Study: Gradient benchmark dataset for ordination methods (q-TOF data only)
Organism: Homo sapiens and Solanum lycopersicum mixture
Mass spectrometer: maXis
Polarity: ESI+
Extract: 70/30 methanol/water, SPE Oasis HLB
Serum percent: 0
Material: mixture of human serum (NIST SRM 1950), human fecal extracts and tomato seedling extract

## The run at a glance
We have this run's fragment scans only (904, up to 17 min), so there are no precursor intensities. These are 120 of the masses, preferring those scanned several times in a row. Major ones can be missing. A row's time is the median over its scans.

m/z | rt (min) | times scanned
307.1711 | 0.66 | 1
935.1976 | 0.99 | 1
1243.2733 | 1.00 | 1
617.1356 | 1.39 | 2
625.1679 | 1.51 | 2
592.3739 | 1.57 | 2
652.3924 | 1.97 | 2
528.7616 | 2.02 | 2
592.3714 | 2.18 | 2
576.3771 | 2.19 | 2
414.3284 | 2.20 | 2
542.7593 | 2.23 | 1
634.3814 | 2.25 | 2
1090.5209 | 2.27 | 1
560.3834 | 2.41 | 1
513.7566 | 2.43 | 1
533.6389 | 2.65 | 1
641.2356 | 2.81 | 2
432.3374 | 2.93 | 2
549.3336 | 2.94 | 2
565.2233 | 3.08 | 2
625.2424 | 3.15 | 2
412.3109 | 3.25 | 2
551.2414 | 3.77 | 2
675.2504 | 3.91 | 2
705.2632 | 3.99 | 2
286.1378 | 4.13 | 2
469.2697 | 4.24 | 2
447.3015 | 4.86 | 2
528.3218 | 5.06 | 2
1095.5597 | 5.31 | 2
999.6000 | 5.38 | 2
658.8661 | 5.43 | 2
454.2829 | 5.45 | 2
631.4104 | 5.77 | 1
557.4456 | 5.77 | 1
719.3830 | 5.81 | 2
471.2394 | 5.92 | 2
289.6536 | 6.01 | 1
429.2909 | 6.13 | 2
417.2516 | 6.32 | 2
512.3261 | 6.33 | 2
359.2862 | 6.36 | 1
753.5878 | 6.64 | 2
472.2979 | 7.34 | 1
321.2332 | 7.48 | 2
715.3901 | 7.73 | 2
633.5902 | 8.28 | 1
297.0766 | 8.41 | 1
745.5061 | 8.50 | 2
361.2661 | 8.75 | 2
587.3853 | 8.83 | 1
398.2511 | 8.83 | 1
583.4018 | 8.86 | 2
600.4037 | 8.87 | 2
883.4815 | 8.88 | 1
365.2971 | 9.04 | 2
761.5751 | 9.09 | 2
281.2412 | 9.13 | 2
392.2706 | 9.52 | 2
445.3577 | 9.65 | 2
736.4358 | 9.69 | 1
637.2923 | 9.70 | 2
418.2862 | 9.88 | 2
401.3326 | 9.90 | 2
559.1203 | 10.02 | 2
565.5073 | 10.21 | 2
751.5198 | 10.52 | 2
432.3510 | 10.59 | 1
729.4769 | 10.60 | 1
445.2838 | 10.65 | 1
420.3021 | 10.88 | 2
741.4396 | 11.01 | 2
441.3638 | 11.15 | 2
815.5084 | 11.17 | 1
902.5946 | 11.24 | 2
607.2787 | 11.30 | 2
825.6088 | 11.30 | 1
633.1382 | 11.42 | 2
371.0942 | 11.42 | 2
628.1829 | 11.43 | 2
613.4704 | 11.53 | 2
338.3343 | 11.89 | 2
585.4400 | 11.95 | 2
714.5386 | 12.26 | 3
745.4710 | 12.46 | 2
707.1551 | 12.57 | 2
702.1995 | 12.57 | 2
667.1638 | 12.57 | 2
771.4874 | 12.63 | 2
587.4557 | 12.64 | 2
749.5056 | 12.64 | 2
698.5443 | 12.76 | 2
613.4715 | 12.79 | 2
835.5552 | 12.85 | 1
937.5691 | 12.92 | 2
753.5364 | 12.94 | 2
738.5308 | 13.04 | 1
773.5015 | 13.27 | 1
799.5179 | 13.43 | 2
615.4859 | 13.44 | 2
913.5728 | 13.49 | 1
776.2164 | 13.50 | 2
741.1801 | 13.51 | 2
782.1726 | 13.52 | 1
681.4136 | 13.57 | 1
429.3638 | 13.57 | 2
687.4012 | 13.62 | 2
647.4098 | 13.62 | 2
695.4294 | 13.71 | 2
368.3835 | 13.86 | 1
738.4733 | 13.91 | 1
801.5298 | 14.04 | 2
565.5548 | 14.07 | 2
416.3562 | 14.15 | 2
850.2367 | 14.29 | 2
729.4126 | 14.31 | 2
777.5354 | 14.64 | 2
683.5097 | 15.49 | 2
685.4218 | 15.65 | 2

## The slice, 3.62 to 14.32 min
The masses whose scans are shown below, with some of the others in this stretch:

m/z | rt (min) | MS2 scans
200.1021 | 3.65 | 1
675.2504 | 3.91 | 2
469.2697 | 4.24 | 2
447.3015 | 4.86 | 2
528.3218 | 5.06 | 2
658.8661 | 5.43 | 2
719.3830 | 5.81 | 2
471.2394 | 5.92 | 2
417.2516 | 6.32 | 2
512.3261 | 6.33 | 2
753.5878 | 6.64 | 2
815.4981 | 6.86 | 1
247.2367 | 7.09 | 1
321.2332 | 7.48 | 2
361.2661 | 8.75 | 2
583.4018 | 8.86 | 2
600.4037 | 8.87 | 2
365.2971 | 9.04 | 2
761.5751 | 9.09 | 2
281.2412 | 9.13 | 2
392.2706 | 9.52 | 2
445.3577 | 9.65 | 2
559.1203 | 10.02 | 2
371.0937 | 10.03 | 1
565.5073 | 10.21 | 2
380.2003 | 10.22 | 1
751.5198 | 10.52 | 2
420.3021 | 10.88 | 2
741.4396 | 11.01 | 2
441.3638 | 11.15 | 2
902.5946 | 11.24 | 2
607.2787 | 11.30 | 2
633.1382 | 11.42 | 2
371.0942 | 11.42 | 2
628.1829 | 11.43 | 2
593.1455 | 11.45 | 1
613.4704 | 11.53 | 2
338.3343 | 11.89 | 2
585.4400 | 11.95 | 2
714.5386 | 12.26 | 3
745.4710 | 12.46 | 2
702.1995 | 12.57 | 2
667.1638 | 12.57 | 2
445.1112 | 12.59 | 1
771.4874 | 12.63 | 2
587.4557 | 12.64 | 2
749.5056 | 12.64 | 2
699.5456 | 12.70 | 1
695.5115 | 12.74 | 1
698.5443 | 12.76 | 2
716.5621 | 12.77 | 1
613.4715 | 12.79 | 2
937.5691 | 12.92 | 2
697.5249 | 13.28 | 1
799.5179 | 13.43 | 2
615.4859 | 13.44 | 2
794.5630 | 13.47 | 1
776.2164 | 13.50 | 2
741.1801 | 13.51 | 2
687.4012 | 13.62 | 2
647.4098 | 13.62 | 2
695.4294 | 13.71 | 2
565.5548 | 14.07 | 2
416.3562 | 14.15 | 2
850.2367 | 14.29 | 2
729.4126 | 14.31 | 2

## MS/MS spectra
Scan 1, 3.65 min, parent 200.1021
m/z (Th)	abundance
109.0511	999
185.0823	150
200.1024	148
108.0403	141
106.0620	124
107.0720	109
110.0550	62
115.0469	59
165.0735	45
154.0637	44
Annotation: Ion C8H14N3O3+, likely [M+H]+ of C8H13N3O3; structure open.
Peak assignments:
- 107.0720 C4H11O3+
- 200.1024 C8H14N3O3+ (precursor)

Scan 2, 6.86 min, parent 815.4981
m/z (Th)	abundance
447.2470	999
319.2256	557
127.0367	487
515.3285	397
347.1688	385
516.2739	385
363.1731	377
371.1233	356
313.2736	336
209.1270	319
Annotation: Tentative composition C44H72NaO12+. This scan alone may not settle the call.
Chance of each structure for C44H72O12 [M+Na]+:
- CCC(C(=O)O)C1CCC(C)C(C(C)C(O)C(C)C(=O)C(CC)C2OC3(C=CC(OC(C)=O)C4(CCC(C)(C5CCC(O)(CC)C(C)O5)O4)O3)C(C)CC2C)O1 (32%)
- other (68%)
Peak assignments:
- 127.0367 C4H8NaO3+
- 313.2736 C19H37O3+
- 515.3285 C29H48NaO6+

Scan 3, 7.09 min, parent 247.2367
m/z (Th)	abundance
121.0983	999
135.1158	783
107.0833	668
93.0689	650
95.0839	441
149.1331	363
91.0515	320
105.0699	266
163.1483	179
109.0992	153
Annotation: Tentative composition C16H32Na+.

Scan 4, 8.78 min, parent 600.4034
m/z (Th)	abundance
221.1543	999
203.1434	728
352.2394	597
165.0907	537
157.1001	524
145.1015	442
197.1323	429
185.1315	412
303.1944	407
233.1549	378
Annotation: A weak lead: LPC 24:4, C32H58NO7P, [M+H]+. This scan alone may not settle the call.
Peak assignments:
- 145.1015 C11H13+
- 157.1001 C12H13+
- 165.0907 C10H13O2+
- 185.1315 C14H17+
- 203.1434 C14H19O+
- 221.1543 C14H21O2+
- 233.1549 C15H21O2+
- 303.1944 C19H27O3+

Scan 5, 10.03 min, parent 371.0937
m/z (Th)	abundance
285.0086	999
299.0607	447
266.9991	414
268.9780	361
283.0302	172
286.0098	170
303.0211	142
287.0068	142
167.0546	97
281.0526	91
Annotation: Likely siloxane background ion.

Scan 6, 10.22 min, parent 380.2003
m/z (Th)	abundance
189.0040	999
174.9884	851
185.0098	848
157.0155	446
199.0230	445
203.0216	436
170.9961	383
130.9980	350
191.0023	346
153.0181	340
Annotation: Likely metal adduct ion.

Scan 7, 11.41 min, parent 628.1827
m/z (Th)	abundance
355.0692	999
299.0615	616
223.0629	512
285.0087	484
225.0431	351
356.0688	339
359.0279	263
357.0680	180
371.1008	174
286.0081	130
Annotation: Likely siloxane background ion.

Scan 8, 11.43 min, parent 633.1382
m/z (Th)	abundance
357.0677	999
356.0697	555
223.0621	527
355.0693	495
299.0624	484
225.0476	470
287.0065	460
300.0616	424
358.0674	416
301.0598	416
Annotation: The ion is C27H30NaO16+. Another ion of the same compound would help confirm this.
Peak assignments:
- 223.0621 C11H11O5+
- 287.0065 C10H7O10+
- 299.0624 C9H15O11+

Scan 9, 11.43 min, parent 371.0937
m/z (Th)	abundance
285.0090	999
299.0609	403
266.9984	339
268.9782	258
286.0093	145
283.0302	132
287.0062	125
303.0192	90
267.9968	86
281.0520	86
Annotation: Likely siloxane background ion.

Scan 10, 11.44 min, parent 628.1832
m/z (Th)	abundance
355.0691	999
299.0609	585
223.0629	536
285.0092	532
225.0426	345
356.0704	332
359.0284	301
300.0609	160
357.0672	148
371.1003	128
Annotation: Likely siloxane background ion.

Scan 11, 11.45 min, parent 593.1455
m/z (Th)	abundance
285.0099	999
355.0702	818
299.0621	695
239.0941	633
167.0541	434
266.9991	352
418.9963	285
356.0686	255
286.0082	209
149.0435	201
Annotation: Likely siloxane background ion.

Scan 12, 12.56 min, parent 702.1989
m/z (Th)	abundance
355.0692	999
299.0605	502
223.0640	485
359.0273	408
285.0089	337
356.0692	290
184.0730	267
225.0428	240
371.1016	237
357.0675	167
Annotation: Likely siloxane background ion.

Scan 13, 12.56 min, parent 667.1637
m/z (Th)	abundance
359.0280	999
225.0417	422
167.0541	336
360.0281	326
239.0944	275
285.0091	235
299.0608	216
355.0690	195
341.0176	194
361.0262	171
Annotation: Likely siloxane background ion.

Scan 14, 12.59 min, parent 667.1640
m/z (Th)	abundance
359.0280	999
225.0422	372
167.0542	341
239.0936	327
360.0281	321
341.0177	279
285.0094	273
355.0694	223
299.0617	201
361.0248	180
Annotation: Likely siloxane background ion.

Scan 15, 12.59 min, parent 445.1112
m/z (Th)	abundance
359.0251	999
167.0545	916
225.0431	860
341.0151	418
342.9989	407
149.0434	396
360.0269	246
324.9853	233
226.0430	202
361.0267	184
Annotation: Likely siloxane background ion.

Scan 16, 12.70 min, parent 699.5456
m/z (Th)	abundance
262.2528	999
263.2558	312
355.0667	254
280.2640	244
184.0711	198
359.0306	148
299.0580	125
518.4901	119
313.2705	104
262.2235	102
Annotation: A weak lead: SM 34:3;O2, C39H75N2O6P, [M+H]+.
Peak assignments:
- 184.0711 C5H15NO4P+
- 262.2528 C18H32N+
- 280.2640 C18H34NO+
- 313.2705 C19H37O3+

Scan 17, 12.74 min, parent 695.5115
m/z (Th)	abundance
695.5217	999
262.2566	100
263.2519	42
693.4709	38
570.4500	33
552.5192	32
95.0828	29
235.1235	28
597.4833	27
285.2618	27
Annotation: Tentative composition C40H71O9+. Another ion of the same compound would help confirm this.

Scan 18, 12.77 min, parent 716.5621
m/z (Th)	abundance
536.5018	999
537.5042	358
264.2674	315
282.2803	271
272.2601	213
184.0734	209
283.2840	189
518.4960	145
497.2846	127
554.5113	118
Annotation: Likely the lipid HexCer 34:1;O3 (C40H77NO9, [M+H]+). This scan alone may not settle the call.
Peak assignments:
- 264.2674 C18H34N+
- 272.2601 C16H34NO2+
- 282.2803 C18H36NO+
- 518.4960 C34H64NO2+
- 536.5018 C34H66NO3+
- 554.5113 C34H68NO4+

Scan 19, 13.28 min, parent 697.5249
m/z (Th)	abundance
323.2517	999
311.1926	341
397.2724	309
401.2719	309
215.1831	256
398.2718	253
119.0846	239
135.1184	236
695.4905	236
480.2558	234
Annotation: Tentative composition C40H73O9+. Another ion of the same compound would help confirm this.

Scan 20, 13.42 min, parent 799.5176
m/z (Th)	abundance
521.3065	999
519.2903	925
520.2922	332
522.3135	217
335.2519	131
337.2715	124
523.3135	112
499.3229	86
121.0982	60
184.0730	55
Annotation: Tentative composition C45H77NaO8P+. Another ion of the same compound would help confirm this.

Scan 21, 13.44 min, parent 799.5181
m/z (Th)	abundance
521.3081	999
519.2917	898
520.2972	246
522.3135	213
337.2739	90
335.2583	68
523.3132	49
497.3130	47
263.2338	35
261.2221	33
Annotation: Tentative composition C45H77NaO8P+. Another ion of the same compound would help confirm this.

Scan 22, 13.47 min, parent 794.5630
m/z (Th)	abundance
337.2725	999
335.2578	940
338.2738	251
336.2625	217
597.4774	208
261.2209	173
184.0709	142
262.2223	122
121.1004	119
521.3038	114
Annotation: A weak lead: PA 42:6, C45H77O8P, [M+NH4]+.
Peak assignments:
- 121.1004 C9H13+
- 261.2209 C18H29O+
- 335.2578 C21H35O3+
- 337.2725 C21H37O3+
- 521.3038 C29H46O6P+

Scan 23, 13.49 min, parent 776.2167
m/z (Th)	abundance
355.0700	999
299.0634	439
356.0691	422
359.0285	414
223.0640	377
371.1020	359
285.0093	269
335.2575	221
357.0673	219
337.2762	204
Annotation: Likely siloxane background ion.

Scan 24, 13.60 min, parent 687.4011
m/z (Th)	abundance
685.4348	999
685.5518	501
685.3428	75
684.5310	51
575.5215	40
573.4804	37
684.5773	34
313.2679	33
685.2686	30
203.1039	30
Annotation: Tentative composition C44H56NaO5+. Another ion of the same compound would help confirm this.

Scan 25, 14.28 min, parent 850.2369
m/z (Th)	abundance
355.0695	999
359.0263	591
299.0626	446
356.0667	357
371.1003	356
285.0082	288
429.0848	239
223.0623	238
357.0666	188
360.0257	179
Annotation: Likely siloxane background ion.

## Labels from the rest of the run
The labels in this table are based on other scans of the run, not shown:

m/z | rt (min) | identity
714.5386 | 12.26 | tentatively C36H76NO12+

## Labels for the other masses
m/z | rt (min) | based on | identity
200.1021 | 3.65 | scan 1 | probably C8H13N3O3 [M+H]+
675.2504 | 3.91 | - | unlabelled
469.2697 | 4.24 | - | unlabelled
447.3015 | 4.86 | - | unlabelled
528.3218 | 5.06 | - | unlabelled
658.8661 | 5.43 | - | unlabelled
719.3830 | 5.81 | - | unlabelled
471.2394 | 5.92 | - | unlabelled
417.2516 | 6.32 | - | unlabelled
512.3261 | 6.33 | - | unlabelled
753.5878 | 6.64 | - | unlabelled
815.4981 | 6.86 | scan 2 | tentatively C44H72NaO12+
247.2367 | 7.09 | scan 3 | tentatively C16H32Na+
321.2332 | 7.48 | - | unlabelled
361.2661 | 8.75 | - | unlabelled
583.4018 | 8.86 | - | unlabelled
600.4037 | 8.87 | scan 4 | tentatively LPC 24:4, C32H58NO7P [M+H]+
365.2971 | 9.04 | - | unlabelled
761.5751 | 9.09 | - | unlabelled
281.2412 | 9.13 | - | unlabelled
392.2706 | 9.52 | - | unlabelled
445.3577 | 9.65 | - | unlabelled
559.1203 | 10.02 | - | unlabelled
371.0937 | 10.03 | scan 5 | probably a siloxane background ion
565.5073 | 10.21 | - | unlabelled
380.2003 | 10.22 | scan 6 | probably a metal adduct ion
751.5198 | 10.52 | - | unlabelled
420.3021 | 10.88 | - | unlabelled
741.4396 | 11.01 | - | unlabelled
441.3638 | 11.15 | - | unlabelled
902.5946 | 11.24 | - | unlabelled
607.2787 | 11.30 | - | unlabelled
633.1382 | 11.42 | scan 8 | probably C27H30NaO16+
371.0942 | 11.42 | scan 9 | probably a siloxane background ion
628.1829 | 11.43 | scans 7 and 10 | probably a siloxane background ion
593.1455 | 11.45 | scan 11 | probably a siloxane background ion
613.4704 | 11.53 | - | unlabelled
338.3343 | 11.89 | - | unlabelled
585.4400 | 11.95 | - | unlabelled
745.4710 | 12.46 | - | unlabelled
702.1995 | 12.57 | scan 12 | probably a siloxane background ion
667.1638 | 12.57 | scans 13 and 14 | probably a siloxane background ion
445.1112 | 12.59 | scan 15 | probably a siloxane background ion
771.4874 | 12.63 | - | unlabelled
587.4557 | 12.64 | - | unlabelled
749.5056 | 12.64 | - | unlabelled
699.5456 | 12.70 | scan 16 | tentatively SM 34:3;O2, C39H75N2O6P [M+H]+
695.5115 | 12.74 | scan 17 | tentatively C40H71O9+
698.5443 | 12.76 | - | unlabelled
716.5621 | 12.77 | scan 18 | likely HexCer 34:1;O3, C40H77NO9 [M+H]+
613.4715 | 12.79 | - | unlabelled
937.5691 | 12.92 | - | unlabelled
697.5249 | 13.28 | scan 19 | tentatively C40H73O9+
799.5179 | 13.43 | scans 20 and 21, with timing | probably [M+Na]+ of the molecule that gives 794.5630 (tentatively PA 42:6)
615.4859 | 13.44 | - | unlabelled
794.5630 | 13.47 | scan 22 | tentatively PA 42:6, C45H77O8P [M+NH4]+
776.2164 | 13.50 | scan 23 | probably a siloxane background ion
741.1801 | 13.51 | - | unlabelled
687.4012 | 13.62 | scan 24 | tentatively C44H56NaO5+
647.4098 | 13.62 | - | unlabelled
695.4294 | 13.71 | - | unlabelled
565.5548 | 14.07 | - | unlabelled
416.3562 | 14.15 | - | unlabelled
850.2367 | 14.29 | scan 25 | probably a siloxane background ion
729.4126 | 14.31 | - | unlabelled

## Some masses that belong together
- At 13.47 min, 2 masses probably come from one molecule, tentatively PA 42:6 (C45H77O8P): 794.5630 [M+NH4]+ and 799.5179 [M+Na]+.